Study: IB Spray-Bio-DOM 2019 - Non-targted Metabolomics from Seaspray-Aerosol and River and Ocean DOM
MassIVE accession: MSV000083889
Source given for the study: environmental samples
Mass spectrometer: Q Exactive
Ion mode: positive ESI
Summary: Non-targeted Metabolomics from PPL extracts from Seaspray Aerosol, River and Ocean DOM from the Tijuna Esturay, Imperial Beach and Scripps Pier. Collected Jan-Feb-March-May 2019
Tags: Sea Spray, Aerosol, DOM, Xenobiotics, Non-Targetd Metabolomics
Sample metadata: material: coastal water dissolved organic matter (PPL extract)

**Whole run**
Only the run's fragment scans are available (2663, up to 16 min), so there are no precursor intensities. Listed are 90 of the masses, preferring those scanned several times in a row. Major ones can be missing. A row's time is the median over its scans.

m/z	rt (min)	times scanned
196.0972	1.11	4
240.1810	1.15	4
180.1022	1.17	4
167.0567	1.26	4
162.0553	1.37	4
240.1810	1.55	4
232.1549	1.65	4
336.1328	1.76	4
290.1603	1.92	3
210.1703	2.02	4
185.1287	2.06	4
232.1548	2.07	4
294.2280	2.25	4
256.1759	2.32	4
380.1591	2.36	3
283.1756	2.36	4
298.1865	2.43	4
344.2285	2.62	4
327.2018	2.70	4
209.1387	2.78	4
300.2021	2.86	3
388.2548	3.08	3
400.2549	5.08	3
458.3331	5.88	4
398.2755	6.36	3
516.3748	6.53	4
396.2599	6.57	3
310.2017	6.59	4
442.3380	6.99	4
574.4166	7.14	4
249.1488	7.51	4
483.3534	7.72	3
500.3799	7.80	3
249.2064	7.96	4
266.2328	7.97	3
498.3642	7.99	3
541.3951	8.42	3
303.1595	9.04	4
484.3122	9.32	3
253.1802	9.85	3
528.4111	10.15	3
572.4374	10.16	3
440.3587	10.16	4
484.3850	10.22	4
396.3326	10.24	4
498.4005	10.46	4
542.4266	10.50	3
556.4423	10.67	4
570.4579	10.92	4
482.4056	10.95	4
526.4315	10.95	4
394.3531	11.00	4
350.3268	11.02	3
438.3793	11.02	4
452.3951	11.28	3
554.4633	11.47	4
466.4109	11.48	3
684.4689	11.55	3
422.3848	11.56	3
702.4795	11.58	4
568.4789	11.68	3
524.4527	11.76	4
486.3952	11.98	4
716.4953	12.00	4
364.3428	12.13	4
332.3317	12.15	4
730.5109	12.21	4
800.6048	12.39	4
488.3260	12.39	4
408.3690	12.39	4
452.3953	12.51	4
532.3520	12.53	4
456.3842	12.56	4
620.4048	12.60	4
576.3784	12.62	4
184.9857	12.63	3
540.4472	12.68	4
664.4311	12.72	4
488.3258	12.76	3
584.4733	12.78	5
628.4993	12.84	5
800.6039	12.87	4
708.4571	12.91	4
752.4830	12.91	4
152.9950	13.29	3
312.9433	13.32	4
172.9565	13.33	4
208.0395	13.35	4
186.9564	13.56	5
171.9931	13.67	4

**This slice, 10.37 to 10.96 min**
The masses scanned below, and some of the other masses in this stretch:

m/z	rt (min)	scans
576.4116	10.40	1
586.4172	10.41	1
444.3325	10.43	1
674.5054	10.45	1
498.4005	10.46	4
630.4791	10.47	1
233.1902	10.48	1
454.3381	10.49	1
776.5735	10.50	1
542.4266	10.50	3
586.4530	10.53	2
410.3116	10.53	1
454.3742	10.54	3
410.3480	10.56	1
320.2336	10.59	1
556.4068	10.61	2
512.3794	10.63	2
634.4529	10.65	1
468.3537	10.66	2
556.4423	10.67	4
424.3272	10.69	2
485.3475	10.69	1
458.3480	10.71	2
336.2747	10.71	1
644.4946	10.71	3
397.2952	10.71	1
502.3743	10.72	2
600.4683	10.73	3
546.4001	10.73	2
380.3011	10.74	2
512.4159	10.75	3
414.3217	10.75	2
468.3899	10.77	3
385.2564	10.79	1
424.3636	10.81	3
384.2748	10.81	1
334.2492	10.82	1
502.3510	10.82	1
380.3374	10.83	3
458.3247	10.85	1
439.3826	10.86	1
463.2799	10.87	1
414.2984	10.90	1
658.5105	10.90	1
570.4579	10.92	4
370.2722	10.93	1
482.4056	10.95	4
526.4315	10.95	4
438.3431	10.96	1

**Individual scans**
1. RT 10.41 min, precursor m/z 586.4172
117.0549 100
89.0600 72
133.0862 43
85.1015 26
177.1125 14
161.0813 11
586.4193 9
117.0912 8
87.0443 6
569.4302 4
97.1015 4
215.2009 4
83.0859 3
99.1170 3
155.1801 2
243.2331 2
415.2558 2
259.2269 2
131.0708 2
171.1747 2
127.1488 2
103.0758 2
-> Ion C28H60NO11+, likely [M+NH4]+ of C28H56O11; structure open. Estimated probability 0.97. Class: Carboxylic acids and derivatives.
Fragment ions: m/z 85.1015 C6H13+; m/z 87.0443 C4H7O2+; m/z 89.0600 C4H9O2+; m/z 117.0549 C5H9O3+; m/z 117.0912 C6H13O2+; m/z 161.0813 C7H13O4+; m/z 177.1125 C8H17O4+; m/z 586.4193 C28H60NO11+ (precursor)
Possible structures for C28H56O11 [M+NH4]+ (probability): CCCCCCCCCOCCOCCOCCOCCOCCOCCOCCOCCOCC(=O)OC (in silico), p=0.22; something else, p=0.78

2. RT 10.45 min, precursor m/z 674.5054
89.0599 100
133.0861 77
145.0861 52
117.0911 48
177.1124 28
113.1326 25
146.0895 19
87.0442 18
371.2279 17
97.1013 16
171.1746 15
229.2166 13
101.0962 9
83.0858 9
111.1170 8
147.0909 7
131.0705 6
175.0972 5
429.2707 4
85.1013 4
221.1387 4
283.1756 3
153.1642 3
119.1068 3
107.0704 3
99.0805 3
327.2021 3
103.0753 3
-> Ion C33H72NO12+, likely [M+NH4]+ of C33H68O12; structure open. Estimated probability 0.97.
Fragment ions: m/z 83.0858 C6H11+; m/z 87.0442 C4H7O2+; m/z 89.0599 C4H9O2+; m/z 97.1013 C7H13+; m/z 101.0962 C6H13O+; m/z 111.1170 C8H15+; m/z 113.1326 C8H17+; m/z 117.0911 C6H13O2+; m/z 131.0705 C6H11O3+; m/z 145.0861 C7H13O3+; m/z 171.1746 C11H23O+; m/z 175.0972 C8H15O4+; m/z 177.1124 C8H17O4+; m/z 229.2166 C14H29O2+; m/z 371.2279 C16H35O9+
Possible structures for C33H68O12 [M+NH4]+ (probability): CCCCCCCCOCC(C)OCC(C)OCC(C)OCCOCCOCCOCCOCCOCCOCCOCCO (in silico), p=0.15; something else, p=0.85

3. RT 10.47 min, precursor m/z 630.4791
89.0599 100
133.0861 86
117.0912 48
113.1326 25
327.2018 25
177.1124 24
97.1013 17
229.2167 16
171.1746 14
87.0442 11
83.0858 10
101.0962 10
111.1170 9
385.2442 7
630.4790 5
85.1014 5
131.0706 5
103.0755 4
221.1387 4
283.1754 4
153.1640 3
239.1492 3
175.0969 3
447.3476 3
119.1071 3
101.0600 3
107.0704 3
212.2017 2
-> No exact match. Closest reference: Polidocanol, CCCCCCCCCCCCOCCOCCOCCOCCOCCOCCOCCOCCOCCO ([M+NH4]+ 600.4681), shifted by +30.0106 (+CH2O). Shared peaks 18, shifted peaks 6. That gives C31H64O11 ([M+NH4]+). The scaffold is a hypothesis.
Fragment ions: m/z 83.0858 C6H11+; m/z 85.1014 C6H13+; m/z 87.0442 C4H7O2+; m/z 89.0599 C4H9O2+; m/z 97.1013 C7H13+; m/z 101.0962 C6H13O+; m/z 103.0755 C5H11O2+; m/z 107.0704 C4H11O3+; m/z 111.1170 C8H15+; m/z 113.1326 C8H17+; m/z 117.0912 C6H13O2+; m/z 131.0706 C6H11O3+; m/z 175.0969 C8H15O4+; m/z 177.1124 C8H17O4+; m/z 221.1387 C10H21O5+; m/z 239.1492 C10H23O6+; m/z 283.1754 C12H27O7+; m/z 327.2018 C14H31O8+; m/z 630.4790 C31H68NO11+ (precursor)

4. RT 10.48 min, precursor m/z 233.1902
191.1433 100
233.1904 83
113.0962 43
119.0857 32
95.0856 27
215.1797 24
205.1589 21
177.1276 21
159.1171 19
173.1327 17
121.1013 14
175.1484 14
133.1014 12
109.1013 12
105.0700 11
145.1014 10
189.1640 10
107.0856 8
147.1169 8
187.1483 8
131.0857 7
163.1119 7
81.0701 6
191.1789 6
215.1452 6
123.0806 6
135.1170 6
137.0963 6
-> Composition C16H25O+; not identified further. Estimated probability 1.00.
Fragment ions: m/z 81.0701 C6H9+ (loss of C10H16O); m/z 95.0856 C7H11+ (loss of C9H14O); m/z 105.0700 C8H9+ (loss of C8H16O); m/z 107.0856 C8H11+ (loss of C8H14O); m/z 109.1013 C8H13+ (loss of C8H12O); m/z 113.0962 C7H13O+ (loss of C9H12); m/z 119.0857 C9H11+ (loss of C7H14O); m/z 121.1013 C9H13+ (loss of C7H12O); m/z 123.0806 C8H11O+ (loss of C8H14); m/z 131.0857 C10H11+ (loss of C6H14O); m/z 135.1170 C10H15+ (loss of C6H10O); m/z 137.0963 C9H13O+ (loss of C7H12); m/z 145.1014 C11H13+ (loss of C5H12O); m/z 147.1169 C11H15+ (loss of C5H10O); m/z 159.1171 C12H15+ (loss of C4H10O); m/z 163.1119 C11H15O+ (loss of C5H10); m/z 173.1327 C13H17+ (loss of C3H8O); m/z 175.1484 C13H19+ (loss of C3H6O); m/z 177.1276 C12H17O+ (loss of C4H8); m/z 187.1483 C14H19+ (loss of C2H6O); m/z 189.1640 C14H21+ (loss of C2H4O); m/z 191.1433 C13H19O+ (loss of C3H6); m/z 191.1789 C14H23+ (loss of C2H2O); m/z 205.1589 C14H21O+ (loss of C2H4); m/z 215.1797 C16H23+ (loss of H2O); m/z 233.1904 C16H25O+ (precursor)

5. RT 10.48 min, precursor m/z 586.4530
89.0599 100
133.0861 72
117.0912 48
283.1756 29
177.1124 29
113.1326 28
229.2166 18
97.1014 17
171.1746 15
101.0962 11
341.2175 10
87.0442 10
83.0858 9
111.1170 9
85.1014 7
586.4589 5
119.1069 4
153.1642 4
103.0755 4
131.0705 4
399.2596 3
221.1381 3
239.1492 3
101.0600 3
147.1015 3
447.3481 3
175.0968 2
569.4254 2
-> Ion C29H64NO10+, likely [M+NH4]+ of C29H60O10; structure open. Estimated probability 0.99.
Fragment ions: m/z 83.0858 C6H11+; m/z 85.1014 C6H13+; m/z 87.0442 C4H7O2+; m/z 89.0599 C4H9O2+; m/z 97.1014 C7H13+; m/z 101.0962 C6H13O+; m/z 111.1170 C8H15+; m/z 113.1326 C8H17+; m/z 117.0912 C6H13O2+; m/z 171.1746 C11H23O+; m/z 177.1124 C8H17O4+; m/z 229.2166 C14H29O2+; m/z 283.1756 C12H27O7+; m/z 341.2175 C15H33O8+; m/z 586.4589 C29H64NO10+ (precursor)
Possible structures for C29H60O10 [M+NH4]+ (probability): CCCCCCCCOCC(C)OCC(C)OCC(C)OCCOCCOCCOCCOCCOCCO (in silico), p=0.21; something else, p=0.79

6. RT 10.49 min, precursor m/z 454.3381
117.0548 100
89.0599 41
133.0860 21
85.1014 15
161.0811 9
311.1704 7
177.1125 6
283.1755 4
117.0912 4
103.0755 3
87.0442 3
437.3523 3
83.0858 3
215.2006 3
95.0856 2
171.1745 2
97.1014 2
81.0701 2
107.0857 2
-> Ion C22H48NO8+, likely [M+NH4]+ of C22H44O8; structure open. Estimated probability 0.98.
Fragment ions: m/z 85.1014 C6H13+; m/z 89.0599 C4H9O2+; m/z 117.0548 C5H9O3+; m/z 161.0811 C7H13O4+; m/z 177.1125 C8H17O4+; m/z 283.1755 C12H27O7+ (loss of C10H21NO); m/z 311.1704 C13H27O8+ (loss of C9H21N)
Possible structures for C22H44O8 [M+NH4]+ (probability): CCCCCCCCCOCCOCCOCCOCCOCCOCC(=O)OC (in silico), p=0.22; something else, p=0.78

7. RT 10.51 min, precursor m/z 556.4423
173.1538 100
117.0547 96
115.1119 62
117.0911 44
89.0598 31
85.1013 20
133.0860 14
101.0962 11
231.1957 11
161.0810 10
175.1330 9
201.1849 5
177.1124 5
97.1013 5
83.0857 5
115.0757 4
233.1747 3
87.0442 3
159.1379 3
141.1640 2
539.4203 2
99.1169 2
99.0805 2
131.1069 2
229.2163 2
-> Ion C28H62NO9+, likely [M+NH4]+ of C28H58O9; structure open. Estimated probability 0.93.
Fragment ions: m/z 83.0857 C6H11+; m/z 85.1013 C6H13+; m/z 89.0598 C4H9O2+; m/z 97.1013 C7H13+; m/z 101.0962 C6H13O+; m/z 115.1119 C7H15O+; m/z 117.0547 C5H9O3+; m/z 117.0911 C6H13O2+; m/z 161.0810 C7H13O4+; m/z 173.1538 C10H21O2+; m/z 175.1330 C9H19O3+; m/z 177.1124 C8H17O4+; m/z 201.1849 C12H25O2+; m/z 231.1957 C13H27O3+
Possible structures for C28H58O9 [M+NH4]+ (probability): CCCCOCC(C)OCC(C)OCC(C)OCC(C)OCC(C)OCC(C)OCC(C)OCC(C)O, p=0.10; something else, p=0.90

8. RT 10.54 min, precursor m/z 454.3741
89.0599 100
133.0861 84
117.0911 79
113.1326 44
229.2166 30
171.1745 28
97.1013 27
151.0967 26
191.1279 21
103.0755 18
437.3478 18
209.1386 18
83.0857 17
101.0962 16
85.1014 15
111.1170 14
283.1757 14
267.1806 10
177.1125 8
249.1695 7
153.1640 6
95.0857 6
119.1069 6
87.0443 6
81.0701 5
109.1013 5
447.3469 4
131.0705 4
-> Ion C23H52NO7+, likely [M+NH4]+ of C23H48O7; structure open. Estimated probability 0.99. Class: Organooxygen compounds.
Fragment ions: m/z 81.0701 C6H9+; m/z 83.0857 C6H11+; m/z 85.1014 C6H13+; m/z 87.0443 C4H7O2+; m/z 89.0599 C4H9O2+; m/z 95.0857 C7H11+; m/z 97.1013 C7H13+; m/z 101.0962 C6H13O+; m/z 103.0755 C5H11O2+; m/z 109.1013 C8H13+; m/z 111.1170 C8H15+; m/z 113.1326 C8H17+; m/z 117.0911 C6H13O2+; m/z 119.1069 C6H15O2+; m/z 131.0705 C6H11O3+; m/z 151.0967 C6H15O4+; m/z 153.1640 C11H21+; m/z 171.1745 C11H23O+; m/z 177.1125 C8H17O4+; m/z 191.1279 C9H19O4+; m/z 209.1386 C9H21O5+; m/z 229.2166 C14H29O2+; m/z 249.1695 C12H25O5+; m/z 267.1806 C12H27O6+ (loss of C11H25NO); m/z 283.1757 C12H27O7+ (loss of C11H25N); m/z 437.3478 C23H49O7+ (loss of NH3)
Possible structures for C23H48O7 [M+NH4]+ (probability): CCCCCCCCOCC(C)OCC(C)OCC(C)OCCOCCOCCO (in silico), p=0.19; something else, p=0.81

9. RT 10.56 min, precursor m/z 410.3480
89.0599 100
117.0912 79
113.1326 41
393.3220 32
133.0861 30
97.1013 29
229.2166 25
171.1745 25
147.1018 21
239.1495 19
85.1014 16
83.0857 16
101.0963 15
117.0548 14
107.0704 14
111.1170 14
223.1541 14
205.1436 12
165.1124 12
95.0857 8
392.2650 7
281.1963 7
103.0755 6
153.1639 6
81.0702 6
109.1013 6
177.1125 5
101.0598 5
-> Ion C21H48NO6+, likely [M+NH4]+ of C21H44O6; structure open. Estimated probability 0.99. Class: Organooxygen compounds.
Fragment ions: m/z 81.0702 C6H9+; m/z 83.0857 C6H11+; m/z 85.1014 C6H13+; m/z 95.0857 C7H11+; m/z 97.1013 C7H13+; m/z 101.0598 C5H9O2+; m/z 101.0963 C6H13O+; m/z 103.0755 C5H11O2+; m/z 107.0704 C4H11O3+; m/z 109.1013 C8H13+; m/z 111.1170 C8H15+; m/z 113.1326 C8H17+; m/z 117.0548 C5H9O3+; m/z 117.0912 C6H13O2+; m/z 147.1018 C7H15O3+; m/z 153.1639 C11H21+; m/z 165.1124 C7H17O4+; m/z 171.1745 C11H23O+; m/z 205.1436 C10H21O4+; m/z 223.1541 C10H23O5+ (loss of C11H25NO); m/z 239.1495 C10H23O6+ (loss of C11H25N); m/z 281.1963 C13H29O6+ (loss of C8H19N); m/z 393.3220 C21H45O6+ (loss of NH3)
Possible structures for C21H44O6 [M+NH4]+ (probability): CCCCCCCCOCC(C)OCC(C)OCC(C)OCCOCCO (in silico), p=0.10; something else, p=0.90

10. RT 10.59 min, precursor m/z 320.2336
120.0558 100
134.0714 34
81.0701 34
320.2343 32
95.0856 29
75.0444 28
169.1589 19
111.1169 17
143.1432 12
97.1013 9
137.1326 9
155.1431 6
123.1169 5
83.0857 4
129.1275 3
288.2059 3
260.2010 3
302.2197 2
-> Ion C18H30N3O2+, likely [M+H]+ of C18H29N3O2; structure open. Estimated probability 0.96.
Fragment ions: m/z 75.0444 C3H7O2+; m/z 81.0701 C6H9+; m/z 95.0856 C7H11+; m/z 97.1013 C7H13+; m/z 111.1169 C8H15+; m/z 120.0558 C6H6N3+; m/z 123.1169 C9H15+ (loss of C9H15N3O2); m/z 134.0714 C7H8N3+ (loss of C11H22O2); m/z 137.1326 C10H17+ (loss of C8H13N3O2); m/z 143.1432 C9H19O+ (loss of C9H11N3O); m/z 155.1431 C10H19O+ (loss of C8H11N3O); m/z 169.1589 C11H21O+ (loss of C7H9N3O); m/z 320.2343 C18H30N3O2+ (precursor)

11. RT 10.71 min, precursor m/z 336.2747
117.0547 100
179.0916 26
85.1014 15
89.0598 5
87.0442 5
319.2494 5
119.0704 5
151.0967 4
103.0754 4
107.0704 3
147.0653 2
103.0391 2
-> Ion C17H38NO5+, likely [M+NH4]+ of C17H34O5; structure open. Estimated probability 0.98.
Fragment ions: m/z 85.1014 C6H13+; m/z 87.0442 C4H7O2+; m/z 117.0547 C5H9O3+; m/z 119.0704 C5H11O3+; m/z 151.0967 C6H15O4+ (loss of C11H23NO); m/z 179.0916 C7H15O5+ (loss of C10H23N)
Possible structures for C17H34O5 [M+NH4]+ (probability): methyl 2-[2-(2-decoxyethoxy)ethoxy]acetate, CCCCCCCCCCOCCOCCOCC(=O)OC, p=0.22; something else, p=0.78

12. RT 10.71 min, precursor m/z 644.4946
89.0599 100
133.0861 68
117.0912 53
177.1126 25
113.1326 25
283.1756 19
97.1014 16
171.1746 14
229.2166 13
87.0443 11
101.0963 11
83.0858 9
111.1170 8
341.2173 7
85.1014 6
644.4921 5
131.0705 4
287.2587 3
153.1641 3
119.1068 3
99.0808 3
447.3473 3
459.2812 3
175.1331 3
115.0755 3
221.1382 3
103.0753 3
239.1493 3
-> Ion C32H70NO11+, likely [M+NH4]+ of C32H66O11; structure open. Estimated probability 0.99.
Fragment ions: m/z 83.0858 C6H11+; m/z 85.1014 C6H13+; m/z 87.0443 C4H7O2+; m/z 89.0599 C4H9O2+; m/z 97.1014 C7H13+; m/z 101.0963 C6H13O+; m/z 111.1170 C8H15+; m/z 113.1326 C8H17+; m/z 117.0912 C6H13O2+; m/z 171.1746 C11H23O+; m/z 177.1126 C8H17O4+; m/z 229.2166 C14H29O2+; m/z 283.1756 C12H27O7+; m/z 341.2173 C15H33O8+; m/z 644.4921 C32H70NO11+ (precursor)
Possible structures for C32H66O11 [M+NH4]+ (probability): CCCCCCCCOCC(C)OCC(C)OCC(C)OCC(C)OCCOCCOCCOCCOCCOCCO (in silico), p=0.20; something else, p=0.80

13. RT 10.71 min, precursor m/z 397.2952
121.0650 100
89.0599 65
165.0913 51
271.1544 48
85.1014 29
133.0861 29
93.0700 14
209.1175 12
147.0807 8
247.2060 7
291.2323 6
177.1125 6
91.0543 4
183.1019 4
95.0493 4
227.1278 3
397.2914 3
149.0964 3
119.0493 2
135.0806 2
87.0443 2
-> Composition C23H41O5+; not identified further. Estimated probability 1.00.
Fragment ions: m/z 85.1014 C6H13+; m/z 91.0543 C7H7+; m/z 93.0700 C7H9+; m/z 95.0493 C6H7O+; m/z 121.0650 C8H9O+; m/z 147.0807 C10H11O+; m/z 165.0913 C10H13O2+; m/z 183.1019 C10H15O3+; m/z 209.1175 C12H17O3+ (loss of C11H24O2); m/z 247.2060 C17H27O+ (loss of C6H14O4); m/z 271.1544 C14H23O5+ (loss of C9H18); m/z 291.2323 C19H31O2+ (loss of C4H10O3); m/z 397.2914 C23H41O5+ (precursor)

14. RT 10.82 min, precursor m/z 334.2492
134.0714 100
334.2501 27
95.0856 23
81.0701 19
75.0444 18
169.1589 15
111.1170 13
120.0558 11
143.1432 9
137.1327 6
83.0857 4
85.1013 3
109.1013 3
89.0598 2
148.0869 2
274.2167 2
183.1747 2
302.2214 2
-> Tentative composition C19H32N3O2+. Estimated probability 0.58.
Fragment ions: m/z 75.0444 C3H7O2+; m/z 81.0701 C6H9+; m/z 95.0856 C7H11+; m/z 111.1170 C8H15+; m/z 120.0558 C6H6N3+; m/z 134.0714 C7H8N3+; m/z 137.1327 C10H17+ (loss of C9H15N3O2); m/z 143.1432 C9H19O+ (loss of C10H13N3O); m/z 169.1589 C11H21O+ (loss of C8H11N3O); m/z 334.2501 C19H32N3O2+ (precursor)

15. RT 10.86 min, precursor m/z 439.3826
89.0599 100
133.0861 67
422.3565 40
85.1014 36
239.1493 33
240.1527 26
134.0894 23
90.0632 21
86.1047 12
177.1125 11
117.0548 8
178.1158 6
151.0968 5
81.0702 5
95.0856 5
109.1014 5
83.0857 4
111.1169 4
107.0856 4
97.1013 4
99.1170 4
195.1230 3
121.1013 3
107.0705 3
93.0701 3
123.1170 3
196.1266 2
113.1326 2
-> [M+NH4]+ of C23H48O6; a weak lead is 2-[2-[2-[2-(2-tridecoxyethoxy)ethoxy]ethoxy]ethoxy]ethanol, CCCCCCCCCCCCCOCCOCCOCCOCCOCCO or something close to it. Estimated probability 0.52. Class: Organooxygen compounds. The selected precursor is its M+1 isotope peak.

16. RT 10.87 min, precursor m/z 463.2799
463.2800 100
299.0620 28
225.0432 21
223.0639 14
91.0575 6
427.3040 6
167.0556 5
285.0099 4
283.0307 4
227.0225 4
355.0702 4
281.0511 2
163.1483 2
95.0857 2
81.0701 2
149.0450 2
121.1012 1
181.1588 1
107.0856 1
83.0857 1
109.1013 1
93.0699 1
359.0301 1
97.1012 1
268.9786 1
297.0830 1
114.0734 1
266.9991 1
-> Likely siloxane background ion. Estimated probability 0.95.

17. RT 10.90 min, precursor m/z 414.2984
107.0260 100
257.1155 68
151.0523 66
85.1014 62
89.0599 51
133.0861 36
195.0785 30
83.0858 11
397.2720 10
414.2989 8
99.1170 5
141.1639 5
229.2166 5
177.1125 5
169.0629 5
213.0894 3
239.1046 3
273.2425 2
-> Neutral losses: NH3 to 397.2720. Ranked ion formulas (unconfirmed): C19H45NO6P+ 0.83. If C19H45NO6P+: assigned product ions: 397.2720 C19H42O6P+, 257.1155 C9H22O6P+, 229.2166 C14H29O2+, 195.0785 C7H16O4P+, 169.0629 C5H14O4P+, 151.0523 C5H12O3P+, 141.1639 C10H21+, 99.1170 C7H15+, 89.0599 C4H9O2+, 85.1014 C6H13+, 83.0858 C6H11+. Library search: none.

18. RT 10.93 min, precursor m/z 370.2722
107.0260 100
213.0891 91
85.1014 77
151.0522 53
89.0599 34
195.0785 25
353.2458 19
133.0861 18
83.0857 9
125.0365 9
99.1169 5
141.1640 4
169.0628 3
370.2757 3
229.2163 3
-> Neutral losses: NH3 to 353.2458. Small ions: 99.1169 C7H15+, 89.0599 C4H9O2+, 85.1014 C6H13+, 83.0857 C6H11+. Often a marker: 89.0599 (polyethylene glycol unit); isomers are possible. Ranked ion formulas (unconfirmed): C17H41NO5P+ 0.14. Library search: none.

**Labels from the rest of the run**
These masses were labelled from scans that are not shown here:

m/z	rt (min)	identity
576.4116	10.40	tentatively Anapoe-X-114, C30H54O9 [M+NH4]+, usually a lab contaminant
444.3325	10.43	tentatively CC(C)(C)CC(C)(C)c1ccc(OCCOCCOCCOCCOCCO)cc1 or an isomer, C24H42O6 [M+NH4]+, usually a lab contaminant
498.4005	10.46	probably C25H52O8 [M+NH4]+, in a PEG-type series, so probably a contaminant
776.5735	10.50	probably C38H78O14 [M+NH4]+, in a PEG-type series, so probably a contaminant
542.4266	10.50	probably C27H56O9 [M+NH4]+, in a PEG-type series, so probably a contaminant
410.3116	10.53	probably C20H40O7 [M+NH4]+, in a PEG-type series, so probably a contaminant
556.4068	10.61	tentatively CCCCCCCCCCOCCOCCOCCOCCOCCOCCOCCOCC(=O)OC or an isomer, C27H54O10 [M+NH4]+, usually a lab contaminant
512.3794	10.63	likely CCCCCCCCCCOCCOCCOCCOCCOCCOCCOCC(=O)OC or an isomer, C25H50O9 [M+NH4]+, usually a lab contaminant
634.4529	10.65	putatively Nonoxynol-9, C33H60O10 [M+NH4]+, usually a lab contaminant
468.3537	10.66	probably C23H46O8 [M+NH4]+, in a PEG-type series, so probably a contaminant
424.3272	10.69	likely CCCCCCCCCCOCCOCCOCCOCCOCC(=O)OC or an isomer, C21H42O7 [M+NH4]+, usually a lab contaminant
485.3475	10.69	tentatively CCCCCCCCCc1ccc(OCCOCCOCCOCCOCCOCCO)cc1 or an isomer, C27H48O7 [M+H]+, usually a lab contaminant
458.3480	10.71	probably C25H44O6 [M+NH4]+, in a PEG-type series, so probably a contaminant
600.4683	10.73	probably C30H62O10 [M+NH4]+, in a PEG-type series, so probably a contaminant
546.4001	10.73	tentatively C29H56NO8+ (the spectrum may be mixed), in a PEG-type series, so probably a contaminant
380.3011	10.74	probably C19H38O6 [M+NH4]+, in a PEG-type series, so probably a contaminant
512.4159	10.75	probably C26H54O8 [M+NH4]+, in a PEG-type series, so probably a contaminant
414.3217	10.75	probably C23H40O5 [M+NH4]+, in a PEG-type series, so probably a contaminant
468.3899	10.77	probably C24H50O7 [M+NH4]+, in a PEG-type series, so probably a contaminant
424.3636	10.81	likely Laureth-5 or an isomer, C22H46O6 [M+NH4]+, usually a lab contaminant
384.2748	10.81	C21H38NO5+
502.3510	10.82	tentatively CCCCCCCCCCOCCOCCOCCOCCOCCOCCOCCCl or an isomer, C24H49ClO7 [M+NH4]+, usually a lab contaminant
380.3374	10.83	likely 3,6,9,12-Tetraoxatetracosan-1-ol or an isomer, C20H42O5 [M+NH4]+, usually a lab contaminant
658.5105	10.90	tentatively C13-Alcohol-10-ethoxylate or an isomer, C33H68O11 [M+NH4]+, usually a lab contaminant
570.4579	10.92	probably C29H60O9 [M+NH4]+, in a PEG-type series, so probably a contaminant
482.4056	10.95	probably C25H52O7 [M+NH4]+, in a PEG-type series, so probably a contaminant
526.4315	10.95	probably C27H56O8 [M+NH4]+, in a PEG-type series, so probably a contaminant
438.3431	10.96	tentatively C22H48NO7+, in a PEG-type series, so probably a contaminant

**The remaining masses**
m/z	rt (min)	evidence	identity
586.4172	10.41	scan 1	probably C28H56O11 [M+NH4]+, in a PEG-type series, so probably a contaminant
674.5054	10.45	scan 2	probably C33H68O12 [M+NH4]+, in a PEG-type series, so probably a contaminant
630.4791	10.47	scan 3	probably C31H64O11 [M+NH4]+, in a PEG-type series, so probably a contaminant
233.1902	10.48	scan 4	C16H25O+
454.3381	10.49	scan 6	probably C22H44O8 [M+NH4]+, in a PEG-type series, so probably a contaminant
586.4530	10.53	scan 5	probably C29H60O10 [M+NH4]+, in a PEG-type series, so probably a contaminant
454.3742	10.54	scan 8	probably C23H48O7 [M+NH4]+, in a PEG-type series, so probably a contaminant
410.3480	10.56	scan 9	probably C21H44O6 [M+NH4]+, in a PEG-type series, so probably a contaminant
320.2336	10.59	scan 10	probably C18H29N3O2 [M+H]+
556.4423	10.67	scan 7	probably C28H58O9 [M+NH4]+, in a PEG-type series, so probably a contaminant
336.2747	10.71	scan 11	probably C17H34O5 [M+NH4]+, in a PEG-type series, so probably a contaminant
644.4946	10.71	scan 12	probably C32H66O11 [M+NH4]+, in a PEG-type series, so probably a contaminant
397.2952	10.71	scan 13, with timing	probably [M+H]+ of the molecule that gives 414.3217 (C23H40O5), in a PEG-type series, so probably a contaminant
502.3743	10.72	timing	probably [M+NH4]+ of the molecule that gives 485.3475 (tentatively CCCCCCCCCc1ccc(OCCOCCOCCOCCOCCOCCO)cc1 or an isomer), usually a lab contaminant
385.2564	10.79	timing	probably [M+Na]+ of the molecule that gives 380.3011 (C19H38O6), in a PEG-type series, so probably a contaminant
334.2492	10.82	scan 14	tentatively C19H32N3O2+
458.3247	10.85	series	probably a PEG-type polymer or detergent, in a series with steps of C2H4O
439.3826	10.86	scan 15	perhaps an isotope peak of C23H52NO6+
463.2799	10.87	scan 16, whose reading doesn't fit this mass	unknown
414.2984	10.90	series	probably a PEG-type polymer or detergent, in a series with steps of C2H4O
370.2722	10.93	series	probably a PEG-type polymer or detergent, in a series with steps of C2H4O

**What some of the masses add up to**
- At 10.69 min, 2 masses probably come from one molecule, tentatively CCCCCCCCCc1ccc(OCCOCCOCCOCCOCCOCCO)cc1 or an isomer (C27H48O7), usually a lab contaminant: 485.3475 [M+H]+ and 502.3743 [M+NH4]+.
- At 10.74 min, 2 masses probably come from one molecule, C19H38O6, in a PEG-type series, so probably a contaminant: 380.3011 [M+NH4]+ and 385.2564 [M+Na]+.
- At 10.75 min, 2 masses probably come from one molecule, C23H40O5, in a PEG-type series, so probably a contaminant: 414.3217 [M+NH4]+ and 397.2952 [M+H]+.